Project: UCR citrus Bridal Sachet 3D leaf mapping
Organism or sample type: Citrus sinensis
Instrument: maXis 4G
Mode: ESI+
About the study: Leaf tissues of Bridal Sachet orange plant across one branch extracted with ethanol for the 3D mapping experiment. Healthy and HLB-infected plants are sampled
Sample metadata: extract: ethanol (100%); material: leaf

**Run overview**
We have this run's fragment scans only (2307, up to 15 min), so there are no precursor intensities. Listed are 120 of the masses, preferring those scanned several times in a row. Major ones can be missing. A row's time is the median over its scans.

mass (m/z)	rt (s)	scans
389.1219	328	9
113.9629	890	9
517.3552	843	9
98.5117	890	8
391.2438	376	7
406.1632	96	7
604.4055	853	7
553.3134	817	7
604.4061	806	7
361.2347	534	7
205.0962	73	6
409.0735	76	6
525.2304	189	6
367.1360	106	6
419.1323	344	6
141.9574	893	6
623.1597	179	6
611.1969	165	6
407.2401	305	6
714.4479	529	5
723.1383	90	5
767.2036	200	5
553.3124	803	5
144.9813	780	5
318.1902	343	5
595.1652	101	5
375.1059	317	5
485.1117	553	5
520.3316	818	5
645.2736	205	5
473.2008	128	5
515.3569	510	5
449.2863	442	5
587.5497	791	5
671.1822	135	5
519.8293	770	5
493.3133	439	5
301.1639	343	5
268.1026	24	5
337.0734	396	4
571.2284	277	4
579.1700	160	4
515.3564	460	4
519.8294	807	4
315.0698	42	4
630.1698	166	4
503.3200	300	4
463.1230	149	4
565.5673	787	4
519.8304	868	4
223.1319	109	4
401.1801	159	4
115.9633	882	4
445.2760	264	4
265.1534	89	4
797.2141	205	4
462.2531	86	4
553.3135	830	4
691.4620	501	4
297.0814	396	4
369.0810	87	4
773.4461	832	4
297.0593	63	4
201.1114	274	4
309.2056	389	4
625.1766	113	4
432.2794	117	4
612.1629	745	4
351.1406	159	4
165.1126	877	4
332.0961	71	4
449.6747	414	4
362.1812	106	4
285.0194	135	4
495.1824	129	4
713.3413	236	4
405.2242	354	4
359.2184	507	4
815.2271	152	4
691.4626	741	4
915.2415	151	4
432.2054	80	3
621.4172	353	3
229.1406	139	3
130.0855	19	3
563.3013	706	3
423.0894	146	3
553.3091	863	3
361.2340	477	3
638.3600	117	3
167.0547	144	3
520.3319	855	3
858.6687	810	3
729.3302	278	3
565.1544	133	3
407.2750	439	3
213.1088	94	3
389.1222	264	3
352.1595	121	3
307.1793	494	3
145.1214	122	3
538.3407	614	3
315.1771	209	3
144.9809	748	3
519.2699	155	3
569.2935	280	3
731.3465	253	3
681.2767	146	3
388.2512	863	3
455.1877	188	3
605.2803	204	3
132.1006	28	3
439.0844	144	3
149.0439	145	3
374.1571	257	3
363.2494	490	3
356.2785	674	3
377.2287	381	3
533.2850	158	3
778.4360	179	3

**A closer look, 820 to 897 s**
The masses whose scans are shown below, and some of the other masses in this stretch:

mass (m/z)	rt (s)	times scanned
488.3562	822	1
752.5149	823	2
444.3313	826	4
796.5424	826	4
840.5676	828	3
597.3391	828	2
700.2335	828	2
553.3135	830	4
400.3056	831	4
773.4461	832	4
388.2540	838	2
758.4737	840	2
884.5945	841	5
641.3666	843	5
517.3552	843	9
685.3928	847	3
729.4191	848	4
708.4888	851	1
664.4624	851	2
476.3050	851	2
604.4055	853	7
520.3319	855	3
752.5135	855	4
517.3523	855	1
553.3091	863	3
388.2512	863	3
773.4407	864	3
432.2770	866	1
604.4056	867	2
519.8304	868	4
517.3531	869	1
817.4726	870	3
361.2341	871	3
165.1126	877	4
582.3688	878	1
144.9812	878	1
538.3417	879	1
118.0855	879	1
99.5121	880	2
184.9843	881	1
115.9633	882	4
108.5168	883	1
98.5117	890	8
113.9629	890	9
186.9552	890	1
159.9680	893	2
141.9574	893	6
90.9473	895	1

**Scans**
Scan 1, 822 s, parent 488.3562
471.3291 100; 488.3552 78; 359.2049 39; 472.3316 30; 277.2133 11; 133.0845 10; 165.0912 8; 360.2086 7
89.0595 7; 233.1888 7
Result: [M+NH4]+ of C26H46O7, probably CC(C)(C)CC(C)(C)c1ccc(OCCOCCOCCOCCOCCOCCO)cc1. Estimated probability 0.77.
Chance of each structure for C26H46O7 [M+NH4]+:
  0.77 CC(C)(C)CC(C)(C)c1ccc(OCCOCCOCCOCCOCCOCCO)cc1
  0.23 something else
Peak formulas, by exact mass:
  488.3552: precursor
  471.3291: C26H47O7+ (NH3 lost)
  359.2049: C18H31O7+ (piece *c1ccc(OCCOCCOCCOCCOCCOCCO)cc1)
  233.1888: C16H25O+ (piece *CCOc1ccc(C(C)(C)CC(C)(C)C)cc1)
  165.0912: C10H13O2+

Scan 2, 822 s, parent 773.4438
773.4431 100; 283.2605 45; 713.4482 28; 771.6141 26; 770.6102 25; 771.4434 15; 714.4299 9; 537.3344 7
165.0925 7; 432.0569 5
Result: Tentative composition C41H66NaO12+. A better scan would help confirm this. Estimated probability 0.72.
Chance of each structure for C41H66O12 [M+Na]+:
  0.14 alpha-Hederin, CC1OC(OC2C(OC3CCC4(C)C(CCC5(C)C4CC=C4C6CC(C)(C)CCC6(C(=O)O)CCC45C)C3(C)CO)OCC(O)C2O)C(O)C(O)C1O
  0.86 something else
Peak formulas, by exact mass:
  773.4431: precursor
  537.3344: C28H50NaO8+
  283.2605: C18H35O2+

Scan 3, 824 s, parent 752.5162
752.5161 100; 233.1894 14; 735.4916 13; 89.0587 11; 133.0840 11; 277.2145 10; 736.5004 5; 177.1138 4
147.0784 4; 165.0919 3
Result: Ion formula C38H74NO13+; adduct and structure open. Estimated probability 0.99.
Peak formulas, by exact mass:
  752.5161: precursor
  735.4916: C38H71O13+ (NH3 lost)
  277.2145: C18H29O2+
  233.1894: C16H25O+
  165.0919: C10H13O2+
  147.0784: C10H11O+
  133.0840: C6H13O3+
  89.0587: C4H9O2+

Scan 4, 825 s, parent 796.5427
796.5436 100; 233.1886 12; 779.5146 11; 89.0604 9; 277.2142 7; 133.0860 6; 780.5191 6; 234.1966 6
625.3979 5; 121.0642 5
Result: Ion formula C40H78NO14+; adduct and structure open. Estimated probability 0.96.
Peak formulas, by exact mass:
  796.5436: precursor
  779.5146: C40H75O14+ (NH3 lost)
  277.2142: C18H29O2+
  233.1886: C16H25O+
  133.0860: C6H13O3+
  121.0642: C8H9O+
  89.0604: C4H9O2+

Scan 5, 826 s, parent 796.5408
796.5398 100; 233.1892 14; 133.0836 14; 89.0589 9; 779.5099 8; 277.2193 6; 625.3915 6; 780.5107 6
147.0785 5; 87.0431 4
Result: Tentative composition C40H78NO14+. Estimated probability 0.56.
Peak formulas, by exact mass:
  796.5398: precursor
  780.5107: C39H74NO14+ (CH4 lost)
  779.5099: C40H75O14+ (NH3 lost)
  233.1892: C16H25O+
  147.0785: C10H11O+
  89.0589: C4H9O2+
  87.0431: C4H7O2+

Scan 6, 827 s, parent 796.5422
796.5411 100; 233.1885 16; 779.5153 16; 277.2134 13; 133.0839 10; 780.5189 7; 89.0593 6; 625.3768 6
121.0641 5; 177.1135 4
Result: Ion formula C40H78NO14+; adduct and structure open. Estimated probability 0.96.
Peak formulas, by exact mass:
  779.5153: C40H75O14+ (NH3 lost)
  625.3768: C30H57O13+
  277.2134: C18H29O2+
  233.1885: C16H25O+
  133.0839: C6H13O3+
  121.0641: C8H9O+
  89.0593: C4H9O2+

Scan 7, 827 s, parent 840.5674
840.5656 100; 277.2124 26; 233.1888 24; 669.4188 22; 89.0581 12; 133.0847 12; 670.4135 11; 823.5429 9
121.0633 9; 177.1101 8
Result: Tentative composition C42H82NO15+. Estimated probability 0.58.
Chance of each structure for C42H78O15 [M+NH4]+:
  0.14 Triton X-100.14, CC(C)(C)CC(C)(C)c1ccc(OCCOCCOCCOCCOCCOCCOCCOCCOCCOCCOCCOCCOCCOCCO)cc1
  0.08 CCCCCCCCc1ccc(OCCOCCOCCOCCOCCOCCOCCOCCOCCOCCOCCOCCOCCOCCO)cc1
  0.78 something else
Peak formulas, by exact mass:
  840.5656: precursor
  823.5429: C42H79O15+ (NH3 lost)
  233.1888: C16H25O+
  177.1101: C8H17O4+
  133.0847: C6H13O3+
  121.0633: C8H9O+
  89.0581: C4H9O2+

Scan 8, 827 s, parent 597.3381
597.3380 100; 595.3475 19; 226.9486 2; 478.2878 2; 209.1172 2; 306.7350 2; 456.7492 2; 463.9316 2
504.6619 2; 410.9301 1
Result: Ion formula C30H54KO9+; adduct and structure open. Another ion of the same compound would help confirm this.

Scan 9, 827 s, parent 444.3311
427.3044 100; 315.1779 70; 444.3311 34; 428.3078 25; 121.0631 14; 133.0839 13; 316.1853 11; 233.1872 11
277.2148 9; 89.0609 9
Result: [M+NH4]+ of C24H42O6, probably CC(C)(C)CC(C)(C)c1ccc(OCCOCCOCCOCCOCCO)cc1. Estimated probability 0.75.
Chance of each structure for C24H42O6 [M+NH4]+:
  0.75 CC(C)(C)CC(C)(C)c1ccc(OCCOCCOCCOCCOCCO)cc1
  0.05 CCCCCC(C)(C)c1ccc(OCCOCCOCCOCCOCCO)cc1
  0.20 something else
Peak formulas, by exact mass:
  444.3311: precursor
  427.3044: C24H43O6+ (NH3 lost)
  315.1779: C16H27O6+ (piece *c1ccc(OCCOCCOCCOCCOCCO)cc1)
  233.1872: C16H25O+ (piece *CCOc1ccc(C(C)(C)CC(C)(C)C)cc1)
  121.0631: C8H9O+

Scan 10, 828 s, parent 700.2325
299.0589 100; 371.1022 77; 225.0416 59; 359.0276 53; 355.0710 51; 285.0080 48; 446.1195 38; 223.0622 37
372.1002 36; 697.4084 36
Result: Likely siloxane background ion. Estimated probability 0.95.

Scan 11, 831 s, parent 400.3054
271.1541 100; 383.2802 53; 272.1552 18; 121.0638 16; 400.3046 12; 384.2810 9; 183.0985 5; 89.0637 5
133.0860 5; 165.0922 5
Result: Tentatively Triton X-45(n=4), CC(C)(C)CC(C)(C)c1ccc(OCCOCCOCCOCCO)cc1 (C22H38O5, [M+NH4]+). Estimated probability 0.66.
Chance of each structure for C22H38O5 [M+NH4]+:
  0.66 Triton X-45(n=4), CC(C)(C)CC(C)(C)c1ccc(OCCOCCOCCOCCO)cc1
  0.03 CCCCCC(C)(C)c1ccc(OCCOCCOCCOCCO)cc1
  0.31 something else
Peak formulas, by exact mass:
  400.3046: precursor
  383.2802: C22H39O5+ (NH3 lost)
  271.1541: C14H23O5+
  121.0638: C8H9O+

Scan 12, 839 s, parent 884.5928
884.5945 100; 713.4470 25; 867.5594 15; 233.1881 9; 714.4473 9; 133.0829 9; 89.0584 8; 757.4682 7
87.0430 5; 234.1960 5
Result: Precursor loses NH3 to 867.5594. Small ions: 89.0584 C4H9O2+, 87.0430 C4H7O2+.

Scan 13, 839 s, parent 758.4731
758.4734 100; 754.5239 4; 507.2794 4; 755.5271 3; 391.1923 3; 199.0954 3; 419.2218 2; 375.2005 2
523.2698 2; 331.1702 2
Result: Tentative composition C32H72NO18+. Another ion of the same compound would help confirm this.

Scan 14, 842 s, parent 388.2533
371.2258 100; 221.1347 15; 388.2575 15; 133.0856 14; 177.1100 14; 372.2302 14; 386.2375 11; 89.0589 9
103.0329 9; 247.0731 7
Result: [M+NH4]+ of C16H34O9, probably Octaethylene glycol, OCCOCCOCCOCCOCCOCCOCCOCCO. A better scan would help confirm this. Estimated probability 0.77.
Chance of each structure for C16H34O9 [M+NH4]+:
  0.77 Octaethylene glycol, OCCOCCOCCOCCOCCOCCOCCOCCO
  0.23 something else
Peak formulas, by exact mass:
  371.2258: C16H35O9+ (NH3 lost)
  177.1100: C8H17O4+ (piece *CCOCCOCCOCCO)
  133.0856: C6H13O3+ (piece *CCOCCOCCO)
  89.0589: C4H9O2+ (piece *CCOCCO)

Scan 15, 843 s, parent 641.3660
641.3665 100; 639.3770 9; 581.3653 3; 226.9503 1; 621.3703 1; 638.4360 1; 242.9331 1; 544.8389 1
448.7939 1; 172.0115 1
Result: Ion formula C32H58KO10+; adduct and structure open. Another ion of the same compound would help confirm this.

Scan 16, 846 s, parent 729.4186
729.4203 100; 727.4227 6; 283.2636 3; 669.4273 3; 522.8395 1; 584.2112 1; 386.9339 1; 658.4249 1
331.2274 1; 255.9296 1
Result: Ion formula C36H66KO12+; adduct and structure open. Another ion of the same compound would help confirm this.

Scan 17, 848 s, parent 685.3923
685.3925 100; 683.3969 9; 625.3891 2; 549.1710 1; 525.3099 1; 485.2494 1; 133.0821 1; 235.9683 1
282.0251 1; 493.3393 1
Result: Ion formula C34H62KO11+; adduct and structure open. Another ion of the same compound would help confirm this.

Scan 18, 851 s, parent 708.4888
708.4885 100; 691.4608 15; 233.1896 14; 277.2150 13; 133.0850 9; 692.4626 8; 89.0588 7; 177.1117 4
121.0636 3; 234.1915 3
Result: Tentatively Octoxynol-11, CC(C)(C)CC(C)(C)c1ccc(OCCOCCOCCOCCOCCOCCOCCOCCOCCOCCOCCO)cc1 (C36H66O12, [M+NH4]+). Estimated probability 0.51.
Chance of each structure for C36H66O12 [M+NH4]+:
  0.51 Octoxynol-11, CC(C)(C)CC(C)(C)c1ccc(OCCOCCOCCOCCOCCOCCOCCOCCOCCOCCOCCO)cc1
  0.11 CCCCCCCCc1ccc(OCCOCCOCCOCCOCCOCCOCCOCCOCCOCCOCCO)cc1
  0.38 something else
Peak formulas, by exact mass:
  708.4885: precursor
  691.4608: C36H67O12+ (NH3 lost)
  277.2150: C18H29O2+
  233.1896: C16H25O+
  177.1117: C8H17O4+
  133.0850: C6H13O3+
  121.0636: C8H9O+
  89.0588: C4H9O2+

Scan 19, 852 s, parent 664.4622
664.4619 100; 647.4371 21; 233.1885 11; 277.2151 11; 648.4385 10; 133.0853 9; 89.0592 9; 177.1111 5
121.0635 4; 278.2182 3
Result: Tentatively Oxtoxynol-10, CC(C)(C)CC(C)(C)c1ccc(OCCOCCOCCOCCOCCOCCOCCOCCOCCOCCO)cc1 (C34H62O11, [M+NH4]+). Estimated probability 0.60. Likely class: Benzene and substituted derivatives.
Chance of each structure for C34H62O11 [M+NH4]+:
  0.60 Oxtoxynol-10, CC(C)(C)CC(C)(C)c1ccc(OCCOCCOCCOCCOCCOCCOCCOCCOCCOCCO)cc1
  0.10 CCCCCCCCc1ccc(OCCOCCOCCOCCOCCOCCOCCOCCOCCOCCO)cc1
  0.04 CCCCCC(C)(C)c1ccc(OCCOCCOCCOCCOCCOCCOCCOCCOCCOCCO)cc1
  0.26 something else
Peak formulas, by exact mass:
  664.4619: precursor
  647.4371: C34H63O11+ (NH3 lost)
  277.2151: C18H29O2+
  233.1885: C16H25O+
  177.1111: C8H17O4+
  133.0853: C6H13O3+
  121.0635: C8H9O+
  89.0592: C4H9O2+

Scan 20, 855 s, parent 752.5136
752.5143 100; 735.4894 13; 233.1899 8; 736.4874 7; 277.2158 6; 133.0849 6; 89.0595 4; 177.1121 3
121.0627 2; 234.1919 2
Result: Ion formula C38H74NO13+; adduct and structure open. Estimated probability 0.99.
Peak formulas, by exact mass:
  752.5143: precursor
  736.4874: C37H70NO13+ (CH4 lost)
  735.4894: C38H71O13+ (NH3 lost)
  277.2158: C18H29O2+
  233.1899: C16H25O+
  177.1121: C8H17O4+
  133.0849: C6H13O3+
  89.0595: C4H9O2+

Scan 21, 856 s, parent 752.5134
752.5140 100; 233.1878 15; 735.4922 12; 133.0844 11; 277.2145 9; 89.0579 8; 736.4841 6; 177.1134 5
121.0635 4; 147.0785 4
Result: Ion formula C38H74NO13+; adduct and structure open. Estimated probability 0.99.
Peak formulas, by exact mass:
  752.5140: precursor
  736.4841: C37H70NO13+ (CH4 lost)
  735.4922: C38H71O13+ (NH3 lost)
  277.2145: C18H29O2+
  233.1878: C16H25O+
  147.0785: C10H11O+
  133.0844: C6H13O3+
  121.0635: C8H9O+
  89.0579: C4H9O2+

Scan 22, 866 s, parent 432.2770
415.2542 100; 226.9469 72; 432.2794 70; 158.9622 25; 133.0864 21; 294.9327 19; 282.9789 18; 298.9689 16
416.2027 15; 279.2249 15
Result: Tentative composition C18H42NO10+. This spectrum alone may not be enough to confirm it. Much of the strong signal is not assigned to this ion.

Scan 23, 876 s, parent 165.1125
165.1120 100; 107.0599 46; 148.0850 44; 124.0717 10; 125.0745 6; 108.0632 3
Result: Likely formula C8H12N4 ([M+H]+, ion C8H13N4+). Estimated probability 0.93.
Chance of each structure for C8H12N4 [M+H]+:
  0.37 N'-(4-hydrazinylphenyl)ethanimidamide, CC(N)=Nc1ccc(NN)cc1
  0.06 N'-(3-hydrazinylphenyl)ethanimidamide, CC(N)=Nc1cccc(NN)c1
  0.03 2-methyl-1,3-dihydrobenzimidazole-2,4-diamine, CC1(N)Nc2cccc(N)c2N1
  0.54 something else
Peak formulas, by exact mass:
  165.1120: precursor
  148.0850: C8H10N3+ (NH3 lost)
  107.0599: C6H7N2+ (C2H6N2 lost)

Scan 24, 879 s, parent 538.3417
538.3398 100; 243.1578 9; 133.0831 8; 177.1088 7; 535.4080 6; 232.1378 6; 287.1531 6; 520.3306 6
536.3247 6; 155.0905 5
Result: Tentative composition C22H52NO13+. Another ion of the same compound would help confirm this.

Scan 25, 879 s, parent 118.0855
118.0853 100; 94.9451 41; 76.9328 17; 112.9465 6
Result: Tentative composition C5H12NO2+.

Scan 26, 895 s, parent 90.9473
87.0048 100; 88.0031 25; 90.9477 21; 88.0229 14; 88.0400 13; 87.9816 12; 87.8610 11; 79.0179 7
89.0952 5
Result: No confident match or formula.

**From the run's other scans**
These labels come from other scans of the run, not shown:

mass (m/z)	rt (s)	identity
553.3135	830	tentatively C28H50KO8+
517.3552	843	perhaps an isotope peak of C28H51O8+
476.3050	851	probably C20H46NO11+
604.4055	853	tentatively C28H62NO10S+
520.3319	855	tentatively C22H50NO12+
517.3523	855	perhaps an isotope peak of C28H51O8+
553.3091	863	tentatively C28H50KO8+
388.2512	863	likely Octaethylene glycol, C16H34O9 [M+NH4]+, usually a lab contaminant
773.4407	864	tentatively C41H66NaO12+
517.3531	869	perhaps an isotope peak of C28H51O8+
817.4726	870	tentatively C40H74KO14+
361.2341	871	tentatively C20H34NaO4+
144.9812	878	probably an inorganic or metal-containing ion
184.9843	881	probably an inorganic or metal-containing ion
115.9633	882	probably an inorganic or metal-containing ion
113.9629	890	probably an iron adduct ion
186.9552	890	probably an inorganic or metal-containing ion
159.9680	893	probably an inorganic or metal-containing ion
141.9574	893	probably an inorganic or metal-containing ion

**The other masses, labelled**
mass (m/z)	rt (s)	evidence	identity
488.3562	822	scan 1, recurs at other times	likely CC(C)(C)CC(C)(C)c1ccc(OCCOCCOCCOCCOCCOCCO)cc1, C26H46O7 [M+NH4]+, usually a lab contaminant (perhaps background, or a peak's tail)
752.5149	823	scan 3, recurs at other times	C38H74NO13+ (perhaps background, or a peak's tail)
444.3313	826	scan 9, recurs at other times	likely CC(C)(C)CC(C)(C)c1ccc(OCCOCCOCCOCCOCCO)cc1, C24H42O6 [M+NH4]+, usually a lab contaminant (perhaps background, or a peak's tail)
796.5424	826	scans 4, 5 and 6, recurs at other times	C40H78NO14+ (perhaps background, or a peak's tail)
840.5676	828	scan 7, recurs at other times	tentatively C42H82NO15+ (perhaps background, or a peak's tail)
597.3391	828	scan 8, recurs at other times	probably C30H54KO9+ (perhaps background, or a peak's tail)
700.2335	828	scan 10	probably a siloxane background ion
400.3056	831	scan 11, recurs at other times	tentatively Triton X-45(n=4), C22H38O5 [M+NH4]+, usually a lab contaminant (perhaps background, or a peak's tail)
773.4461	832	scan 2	tentatively C41H66NaO12+
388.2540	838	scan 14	likely Octaethylene glycol, C16H34O9 [M+NH4]+, usually a lab contaminant
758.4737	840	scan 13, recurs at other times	tentatively C32H72NO18+ (perhaps background, or a peak's tail)
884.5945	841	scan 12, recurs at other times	not assigned (perhaps background, or a peak's tail)
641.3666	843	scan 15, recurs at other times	probably C32H58KO10+ (perhaps background, or a peak's tail)
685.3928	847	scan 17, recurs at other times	probably C34H62KO11+ (perhaps background, or a peak's tail)
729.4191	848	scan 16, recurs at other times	probably C36H66KO12+ (perhaps background, or a peak's tail)
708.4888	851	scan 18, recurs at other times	tentatively Octoxynol-11, C36H66O12 [M+NH4]+, usually a lab contaminant (perhaps background, or a peak's tail)
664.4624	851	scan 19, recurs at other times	tentatively Oxtoxynol-10, C34H62O11 [M+NH4]+, usually a lab contaminant (perhaps background, or a peak's tail)
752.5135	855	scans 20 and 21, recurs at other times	C38H74NO13+ (perhaps background, or a peak's tail)
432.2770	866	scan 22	tentatively C18H42NO10+ (the spectrum may be mixed)
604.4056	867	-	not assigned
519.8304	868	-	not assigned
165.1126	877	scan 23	probably C8H12N4 [M+H]+
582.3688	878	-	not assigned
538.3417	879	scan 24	tentatively C22H52NO13+
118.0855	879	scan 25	tentatively C5H12NO2+
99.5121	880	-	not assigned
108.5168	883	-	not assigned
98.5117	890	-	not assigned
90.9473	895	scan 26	not assigned